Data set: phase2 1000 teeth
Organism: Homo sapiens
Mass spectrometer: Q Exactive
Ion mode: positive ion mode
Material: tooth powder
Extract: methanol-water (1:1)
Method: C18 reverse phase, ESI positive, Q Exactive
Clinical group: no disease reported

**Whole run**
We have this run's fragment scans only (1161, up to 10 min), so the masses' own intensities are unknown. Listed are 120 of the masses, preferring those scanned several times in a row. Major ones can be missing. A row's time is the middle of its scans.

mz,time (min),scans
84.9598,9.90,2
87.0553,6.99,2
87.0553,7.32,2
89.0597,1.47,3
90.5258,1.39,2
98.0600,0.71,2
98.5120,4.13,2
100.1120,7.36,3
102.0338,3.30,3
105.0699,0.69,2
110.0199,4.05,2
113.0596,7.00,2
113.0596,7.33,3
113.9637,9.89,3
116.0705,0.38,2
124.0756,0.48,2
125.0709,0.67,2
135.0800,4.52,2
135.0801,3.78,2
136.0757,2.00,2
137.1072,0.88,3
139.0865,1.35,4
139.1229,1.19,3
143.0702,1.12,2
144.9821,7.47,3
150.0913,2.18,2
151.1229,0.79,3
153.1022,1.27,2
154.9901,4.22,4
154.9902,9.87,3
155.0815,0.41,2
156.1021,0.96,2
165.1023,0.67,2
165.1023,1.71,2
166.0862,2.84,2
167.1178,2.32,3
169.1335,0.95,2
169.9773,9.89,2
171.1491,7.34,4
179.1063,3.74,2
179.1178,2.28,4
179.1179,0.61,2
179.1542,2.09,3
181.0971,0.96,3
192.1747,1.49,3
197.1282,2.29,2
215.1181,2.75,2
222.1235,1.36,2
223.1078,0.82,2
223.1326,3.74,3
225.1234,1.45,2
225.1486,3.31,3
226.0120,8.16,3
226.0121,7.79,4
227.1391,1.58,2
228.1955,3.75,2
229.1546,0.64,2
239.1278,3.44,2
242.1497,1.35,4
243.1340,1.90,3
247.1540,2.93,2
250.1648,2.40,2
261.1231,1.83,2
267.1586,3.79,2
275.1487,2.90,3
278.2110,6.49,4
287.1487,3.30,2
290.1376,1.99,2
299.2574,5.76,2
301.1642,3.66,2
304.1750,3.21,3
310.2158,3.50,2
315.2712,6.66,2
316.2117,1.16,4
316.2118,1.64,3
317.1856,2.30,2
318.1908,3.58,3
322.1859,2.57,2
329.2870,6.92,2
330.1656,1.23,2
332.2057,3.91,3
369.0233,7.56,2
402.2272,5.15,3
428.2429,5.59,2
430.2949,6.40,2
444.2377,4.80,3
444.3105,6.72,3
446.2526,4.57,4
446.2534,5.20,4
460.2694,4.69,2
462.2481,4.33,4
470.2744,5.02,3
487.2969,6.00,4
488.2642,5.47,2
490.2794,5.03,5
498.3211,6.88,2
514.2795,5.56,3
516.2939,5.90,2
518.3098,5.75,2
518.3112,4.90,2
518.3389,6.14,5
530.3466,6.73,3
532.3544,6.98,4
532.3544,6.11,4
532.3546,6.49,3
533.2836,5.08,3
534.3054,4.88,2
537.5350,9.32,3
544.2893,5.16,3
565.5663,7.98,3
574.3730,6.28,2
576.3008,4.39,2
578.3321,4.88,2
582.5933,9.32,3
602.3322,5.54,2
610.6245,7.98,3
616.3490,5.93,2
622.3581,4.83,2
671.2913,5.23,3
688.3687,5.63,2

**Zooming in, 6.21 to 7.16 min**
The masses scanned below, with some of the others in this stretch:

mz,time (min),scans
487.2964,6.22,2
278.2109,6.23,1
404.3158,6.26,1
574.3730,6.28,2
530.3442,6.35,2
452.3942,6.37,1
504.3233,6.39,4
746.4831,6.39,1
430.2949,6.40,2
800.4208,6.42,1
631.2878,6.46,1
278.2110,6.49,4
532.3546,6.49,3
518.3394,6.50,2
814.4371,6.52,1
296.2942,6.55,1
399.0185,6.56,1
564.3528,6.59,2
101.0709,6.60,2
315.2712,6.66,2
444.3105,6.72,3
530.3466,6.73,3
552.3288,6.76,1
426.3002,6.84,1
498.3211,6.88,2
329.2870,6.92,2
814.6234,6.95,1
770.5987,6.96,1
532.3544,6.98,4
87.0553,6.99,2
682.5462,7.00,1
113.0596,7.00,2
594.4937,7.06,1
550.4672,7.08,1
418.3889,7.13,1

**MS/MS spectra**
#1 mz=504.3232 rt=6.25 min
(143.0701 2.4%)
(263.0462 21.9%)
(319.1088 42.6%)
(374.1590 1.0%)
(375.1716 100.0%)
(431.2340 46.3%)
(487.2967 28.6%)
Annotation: [M+NH4]+ of C29H43O4P; best candidate, uncertain: CC(C)(C)c1cc2c(c(C(C)(C)C)c1)OP(=O)(O)Oc1c(cc(C(C)(C)C)cc1C(C)(C)C)C2. (p = 0.63).
Peak formulas, by exact mass: 487.2967 C29H44O4P+ (loss of NH3); 431.2340 C25H36O4P+ (loss of C4H11N); 375.1716 C21H28O4P+; 319.1088 C17H20O4P+; 263.0462 C13H12O4P+
Candidates for C29H43O4P [M+NH4]+, with the chance of each: 63% CC(C)(C)c1cc2c(c(C(C)(C)C)c1)OP(=O)(O)Oc1c(cc(C(C)(C)C)cc1C(C)(C)C)C2; 37% something else

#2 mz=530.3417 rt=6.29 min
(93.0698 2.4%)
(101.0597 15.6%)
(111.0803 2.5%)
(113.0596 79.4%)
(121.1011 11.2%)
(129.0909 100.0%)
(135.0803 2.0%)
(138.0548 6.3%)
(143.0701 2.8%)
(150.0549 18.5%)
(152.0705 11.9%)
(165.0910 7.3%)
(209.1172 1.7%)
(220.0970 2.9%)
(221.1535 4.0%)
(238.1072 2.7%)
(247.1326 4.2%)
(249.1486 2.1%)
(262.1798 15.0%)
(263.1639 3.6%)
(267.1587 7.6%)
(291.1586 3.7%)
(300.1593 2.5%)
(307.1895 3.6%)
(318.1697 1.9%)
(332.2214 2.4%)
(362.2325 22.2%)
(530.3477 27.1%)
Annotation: Small ions: 152.0705 C8H10NO2+, 138.0548 C7H8NO2+, 129.0909 C7H13O2+, 121.1011 C9H13+, 113.0596 C6H9O2+, 101.0597 C5H9O2+.

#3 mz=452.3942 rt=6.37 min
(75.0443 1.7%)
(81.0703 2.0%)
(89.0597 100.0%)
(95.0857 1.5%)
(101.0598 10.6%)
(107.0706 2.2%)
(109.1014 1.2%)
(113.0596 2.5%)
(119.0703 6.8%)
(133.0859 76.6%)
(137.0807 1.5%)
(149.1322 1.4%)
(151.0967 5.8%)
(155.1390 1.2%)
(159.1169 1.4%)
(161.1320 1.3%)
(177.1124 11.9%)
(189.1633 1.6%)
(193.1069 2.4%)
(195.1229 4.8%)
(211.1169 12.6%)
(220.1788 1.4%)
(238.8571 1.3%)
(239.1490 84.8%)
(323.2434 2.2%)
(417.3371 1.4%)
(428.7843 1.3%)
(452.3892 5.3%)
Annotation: Likely CCCCCCCCCCCCCCOCCOCCOCCOCCOCCO or a close isomer (C24H50O6, [M+NH4]+). (p = 0.73).
Peak formulas, by exact mass: 452.3892 precursor; 239.1490 C10H23O6+; 211.1169 C8H19O6+; 195.1229 C8H19O5+; 151.0967 C6H15O4+; 119.0703 C5H11O3+; 101.0598 C5H9O2+

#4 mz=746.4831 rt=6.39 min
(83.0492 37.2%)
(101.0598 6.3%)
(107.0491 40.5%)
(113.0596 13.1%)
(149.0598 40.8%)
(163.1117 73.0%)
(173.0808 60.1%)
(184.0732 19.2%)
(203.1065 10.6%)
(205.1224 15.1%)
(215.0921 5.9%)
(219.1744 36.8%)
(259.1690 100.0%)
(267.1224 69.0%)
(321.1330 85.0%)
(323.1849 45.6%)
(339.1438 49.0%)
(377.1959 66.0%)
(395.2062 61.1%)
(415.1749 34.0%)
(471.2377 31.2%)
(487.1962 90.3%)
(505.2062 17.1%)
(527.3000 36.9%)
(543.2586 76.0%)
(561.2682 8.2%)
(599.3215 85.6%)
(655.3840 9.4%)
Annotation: C42H68NO10+; most likely C42H64O10 as [M+NH4]+. No structure assigned. (p = 0.88).
Peak formulas, by exact mass: 561.2682 C30H41O10+; 527.3000 C31H43O7+; 505.2062 C26H33O10+; 471.2377 C27H35O7+; 415.1749 C23H27O7+; 395.2062 C21H31O7+; 377.1959 C21H29O6+; 339.1438 C17H23O7+; 323.1849 C18H27O5+; 321.1330 C17H21O6+; 267.1224 C14H19O5+; 259.1690 C17H23O2+; 219.1744 C15H23O+; 215.0921 C10H15O5+; 205.1224 C13H17O2+; 203.1065 C13H15O2+; 173.0808 C8H13O4+; 163.1117 C11H15O+; 149.0598 C9H9O2+; 113.0596 C6H9O2+; 107.0491 C7H7O+; 101.0598 C5H9O2+; 83.0492 C5H7O+
Candidates for C42H64O10 [M+NH4]+, with the chance of each: 6% CC(C)(C)c1cc(CCC(=O)OCC(CO)(COC(=O)CCO)COC(=O)CCc2cc(C(C)(C)C)c(O)c(C(C)(C)C)c2)cc(C(C)(C)C)c1O (in silico); 6% CC(C)(C)c1cc(CCC(=O)OCC(CO)(COCCC(=O)O)COC(=O)CCc2cc(C(C)(C)C)c(O)c(C(C)(C)C)c2)cc(C(C)(C)C)c1O (in silico); 88% something else

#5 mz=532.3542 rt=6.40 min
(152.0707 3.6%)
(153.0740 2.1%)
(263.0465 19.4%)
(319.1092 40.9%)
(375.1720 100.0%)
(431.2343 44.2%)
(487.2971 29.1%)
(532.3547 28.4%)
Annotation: Ion formula probably C31H48NO6+. The selected precursor is its M+2 isotope peak.

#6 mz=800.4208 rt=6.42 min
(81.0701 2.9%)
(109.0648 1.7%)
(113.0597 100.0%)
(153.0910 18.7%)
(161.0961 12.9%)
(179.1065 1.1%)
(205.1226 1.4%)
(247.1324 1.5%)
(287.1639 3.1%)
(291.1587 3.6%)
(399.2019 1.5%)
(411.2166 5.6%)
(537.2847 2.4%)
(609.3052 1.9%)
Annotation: Ion formula probably C43H62NO13+. (p = 0.51).
Peak formulas, by exact mass: 411.2166 C25H31O5+; 161.0961 C11H13O+; 153.0910 C9H13O2+; 113.0597 C6H9O2+

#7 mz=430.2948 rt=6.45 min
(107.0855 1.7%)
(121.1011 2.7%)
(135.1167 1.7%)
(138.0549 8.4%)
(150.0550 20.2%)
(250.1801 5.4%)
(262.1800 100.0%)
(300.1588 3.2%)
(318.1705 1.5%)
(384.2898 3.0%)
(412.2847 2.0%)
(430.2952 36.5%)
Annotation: Composition C26H40NO4+; not identified further. (p = 1.00).
Peak formulas, by exact mass: 430.2952 precursor; 262.1800 C16H24NO2+; 250.1801 C15H24NO2+; 150.0550 C8H8NO2+; 138.0549 C7H8NO2+

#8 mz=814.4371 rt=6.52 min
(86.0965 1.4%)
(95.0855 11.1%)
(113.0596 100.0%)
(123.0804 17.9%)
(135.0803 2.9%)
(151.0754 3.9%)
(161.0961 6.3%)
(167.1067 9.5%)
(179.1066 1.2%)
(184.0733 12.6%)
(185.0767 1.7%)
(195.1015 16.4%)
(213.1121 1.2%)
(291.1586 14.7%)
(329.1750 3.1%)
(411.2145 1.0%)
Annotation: Small ions: 123.0804 C8H11O+, 113.0596 C6H9O2+, 95.0855 C7H11+.

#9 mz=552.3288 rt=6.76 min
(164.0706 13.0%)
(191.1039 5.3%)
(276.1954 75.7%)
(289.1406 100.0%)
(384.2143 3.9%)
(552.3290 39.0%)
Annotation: Composition C31H47NNaO6+; not identified further. Another ion of the same compound would help confirm this. (p = 0.92).
Peak formulas, by exact mass: 552.3290 precursor; 289.1406 C15H22NaO4+; 276.1954 C17H26NO2+; 191.1039 C10H16NaO2+; 164.0706 C9H10NO2+

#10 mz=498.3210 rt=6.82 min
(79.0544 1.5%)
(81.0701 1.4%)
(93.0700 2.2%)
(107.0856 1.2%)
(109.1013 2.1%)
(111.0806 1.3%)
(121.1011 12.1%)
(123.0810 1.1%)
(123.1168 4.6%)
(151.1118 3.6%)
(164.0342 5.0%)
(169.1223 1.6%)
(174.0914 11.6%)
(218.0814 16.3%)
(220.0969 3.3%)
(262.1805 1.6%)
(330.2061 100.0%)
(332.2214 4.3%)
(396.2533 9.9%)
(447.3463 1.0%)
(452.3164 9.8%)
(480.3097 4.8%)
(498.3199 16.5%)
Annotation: Composition C30H44NO5+; not identified further. (p = 0.99).
Peak formulas, by exact mass: 498.3199 precursor; 480.3097 C30H42NO4+ (loss of H2O); 452.3164 C29H42NO3+ (loss of CH2O2); 396.2533 C25H34NO3+; 332.2214 C20H30NO3+; 330.2061 C20H28NO3+; 218.0814 C12H12NO3+; 174.0914 C11H12NO+; 164.0342 C8H6NO3+; 123.1168 C9H15+; 121.1011 C9H13+

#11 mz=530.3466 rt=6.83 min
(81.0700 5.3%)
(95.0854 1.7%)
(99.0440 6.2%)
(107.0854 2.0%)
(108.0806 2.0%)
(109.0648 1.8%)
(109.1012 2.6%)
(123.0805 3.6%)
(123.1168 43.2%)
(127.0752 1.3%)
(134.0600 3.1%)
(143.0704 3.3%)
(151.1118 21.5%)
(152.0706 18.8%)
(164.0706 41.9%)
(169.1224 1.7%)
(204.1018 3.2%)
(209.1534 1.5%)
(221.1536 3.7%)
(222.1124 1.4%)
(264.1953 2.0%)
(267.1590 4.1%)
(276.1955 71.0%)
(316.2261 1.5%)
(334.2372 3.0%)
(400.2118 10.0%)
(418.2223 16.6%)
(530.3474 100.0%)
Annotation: Composition C31H48NO6+; not identified further. (p = 0.94).
Peak formulas, by exact mass: 530.3474 precursor; 418.2223 C23H32NO6+; 400.2118 C23H30NO5+; 334.2372 C20H32NO3+; 276.1955 C17H26NO2+; 267.1590 C15H23O4+; 221.1536 C14H21O2+; 204.1018 C12H14NO2+; 164.0706 C9H10NO2+; 152.0706 C8H10NO2+; 151.1118 C10H15O+; 143.0704 C7H11O3+; 134.0600 C8H8NO+; 123.1168 C9H15+; 123.0805 C8H11O+; 99.0440 C5H7O2+; 81.0700 C6H9+

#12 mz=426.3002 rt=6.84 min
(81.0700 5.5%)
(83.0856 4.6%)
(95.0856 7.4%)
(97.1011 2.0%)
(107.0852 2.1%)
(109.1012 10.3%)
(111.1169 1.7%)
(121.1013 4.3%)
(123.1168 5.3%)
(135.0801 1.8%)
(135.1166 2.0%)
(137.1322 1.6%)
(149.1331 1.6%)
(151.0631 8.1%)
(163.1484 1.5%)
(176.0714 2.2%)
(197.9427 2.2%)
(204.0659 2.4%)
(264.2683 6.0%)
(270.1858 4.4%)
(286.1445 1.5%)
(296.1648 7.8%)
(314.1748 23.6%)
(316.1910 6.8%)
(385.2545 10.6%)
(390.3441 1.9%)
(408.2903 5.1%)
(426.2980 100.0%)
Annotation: Ion formula probably C27H40NO3+. (p = 0.76).
Peak formulas, by exact mass: 426.2980 precursor; 408.2903 C27H38NO2+ (loss of H2O); 316.1910 C19H26NO3+; 314.1748 C19H24NO3+; 296.1648 C19H22NO2+; 286.1445 C17H20NO3+; 270.1858 C18H24NO+; 264.2683 C18H34N+; 204.0659 C11H10NO3+; 176.0714 C10H10NO2+; 163.1484 C12H19+; 151.0631 C8H9NO2+•; 149.1331 C11H17+; 137.1322 C10H17+; 135.1166 C10H15+; 135.0801 C9H11O+; 123.1168 C9H15+; 121.1013 C9H13+; 111.1169 C8H15+; 109.1012 C8H13+; 107.0852 C8H11+; 97.1011 C7H13+; 95.0856 C7H11+; 83.0856 C6H11+; 81.0700 C6H9+

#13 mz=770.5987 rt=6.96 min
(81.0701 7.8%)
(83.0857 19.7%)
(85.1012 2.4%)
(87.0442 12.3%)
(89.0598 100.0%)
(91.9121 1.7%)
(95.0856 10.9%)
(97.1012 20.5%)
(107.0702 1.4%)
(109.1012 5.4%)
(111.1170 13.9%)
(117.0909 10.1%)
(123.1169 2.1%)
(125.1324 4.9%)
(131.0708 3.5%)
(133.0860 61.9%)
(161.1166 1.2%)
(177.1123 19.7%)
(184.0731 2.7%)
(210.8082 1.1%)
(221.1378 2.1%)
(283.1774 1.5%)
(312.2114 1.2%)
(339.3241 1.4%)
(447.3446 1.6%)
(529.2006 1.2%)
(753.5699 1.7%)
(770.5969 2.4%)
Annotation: C40H84NO12+; most likely C40H80O12 as [M+NH4]+. No structure assigned. (p = 0.98).
Peak formulas, by exact mass: 770.5969 precursor; 177.1123 C8H17O4+; 133.0860 C6H13O3+; 125.1324 C9H17+; 117.0909 C6H13O2+; 111.1170 C8H15+; 109.1012 C8H13+; 97.1012 C7H13+; 95.0856 C7H11+; 89.0598 C4H9O2+; 87.0442 C4H7O2+; 83.0857 C6H11+; 81.0701 C6H9+
Candidates for C40H80O12 [M+NH4]+, with the chance of each: 20% CCCCCCCCC=CCCCCCCCCOCCOCCOCCOCCOCCOCCOCCOCCOCCOCCOCCO (in silico); 80% something else

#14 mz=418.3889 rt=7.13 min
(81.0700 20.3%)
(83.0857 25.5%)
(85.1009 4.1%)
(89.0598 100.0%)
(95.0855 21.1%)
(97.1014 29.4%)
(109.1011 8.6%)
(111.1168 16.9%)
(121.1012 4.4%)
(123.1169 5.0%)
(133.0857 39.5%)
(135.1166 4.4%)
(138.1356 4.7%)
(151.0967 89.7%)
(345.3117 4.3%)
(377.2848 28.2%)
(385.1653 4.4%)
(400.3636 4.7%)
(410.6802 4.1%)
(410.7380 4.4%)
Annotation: C24H52NO4+; most likely C24H48O4 as [M+NH4]+. No structure assigned. (p = 0.96). Likely class: Organooxygen compounds.
Peak formulas, by exact mass: 151.0967 C6H15O4+; 135.1166 C10H15+; 123.1169 C9H15+; 121.1012 C9H13+; 111.1168 C8H15+; 109.1011 C8H13+; 97.1014 C7H13+; 95.0855 C7H11+; 85.1009 C6H13+; 83.0857 C6H11+; 81.0700 C6H9+
Candidates for C24H48O4 [M+NH4]+, with the chance of each: 44% 2-[2-[2-[(Z)-octadec-9-enoxy]ethoxy]ethoxy]ethanol, CCCCCCCCC=CCCCCCCCCOCCOCCOCCO; 56% something else

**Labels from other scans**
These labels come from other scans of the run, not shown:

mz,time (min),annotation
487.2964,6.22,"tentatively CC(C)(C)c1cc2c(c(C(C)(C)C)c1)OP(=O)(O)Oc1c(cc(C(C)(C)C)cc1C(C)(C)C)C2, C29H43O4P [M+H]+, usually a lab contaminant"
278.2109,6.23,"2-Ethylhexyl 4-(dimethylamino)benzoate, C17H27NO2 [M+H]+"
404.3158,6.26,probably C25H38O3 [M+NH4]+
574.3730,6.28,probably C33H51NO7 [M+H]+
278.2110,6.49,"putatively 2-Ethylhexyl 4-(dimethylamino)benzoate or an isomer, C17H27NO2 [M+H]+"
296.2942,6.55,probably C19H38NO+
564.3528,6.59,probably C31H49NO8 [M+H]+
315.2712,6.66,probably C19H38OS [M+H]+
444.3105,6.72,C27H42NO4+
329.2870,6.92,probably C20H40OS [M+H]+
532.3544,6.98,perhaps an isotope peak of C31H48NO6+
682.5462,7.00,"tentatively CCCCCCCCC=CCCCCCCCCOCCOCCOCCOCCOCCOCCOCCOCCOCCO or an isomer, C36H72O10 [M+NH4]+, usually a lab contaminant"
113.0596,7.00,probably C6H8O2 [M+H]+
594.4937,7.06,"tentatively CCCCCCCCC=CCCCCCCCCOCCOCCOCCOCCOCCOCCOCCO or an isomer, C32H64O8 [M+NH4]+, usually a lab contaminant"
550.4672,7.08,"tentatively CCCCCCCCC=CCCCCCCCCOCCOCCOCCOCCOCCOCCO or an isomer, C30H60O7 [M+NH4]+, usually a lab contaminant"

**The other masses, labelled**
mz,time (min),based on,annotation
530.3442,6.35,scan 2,no label
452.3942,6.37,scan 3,"likely CCCCCCCCCCCCCCOCCOCCOCCOCCOCCO or an isomer, C24H50O6 [M+NH4]+, usually a lab contaminant"
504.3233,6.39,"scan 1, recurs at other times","tentatively CC(C)(C)c1cc2c(c(C(C)(C)C)c1)OP(=O)(O)Oc1c(cc(C(C)(C)C)cc1C(C)(C)C)C2, C29H43O4P [M+NH4]+, usually a lab contaminant (perhaps background, or a peak's tail)"
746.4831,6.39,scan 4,probably C42H64O10 [M+NH4]+
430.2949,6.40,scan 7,C26H40NO4+
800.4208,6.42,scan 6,tentatively C43H62NO13+
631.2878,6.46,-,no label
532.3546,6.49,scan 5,perhaps an isotope peak of C31H48NO6+
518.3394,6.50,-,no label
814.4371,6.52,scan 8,no label
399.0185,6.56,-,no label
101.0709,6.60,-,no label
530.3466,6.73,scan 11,C31H48NO6+
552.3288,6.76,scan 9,probably C31H47NNaO6+
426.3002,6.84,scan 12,tentatively C27H40NO3+
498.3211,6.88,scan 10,C30H44NO5+
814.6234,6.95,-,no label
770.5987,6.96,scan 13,probably C40H80O12 [M+NH4]+
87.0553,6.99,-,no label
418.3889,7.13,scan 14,probably C24H48O4 [M+NH4]+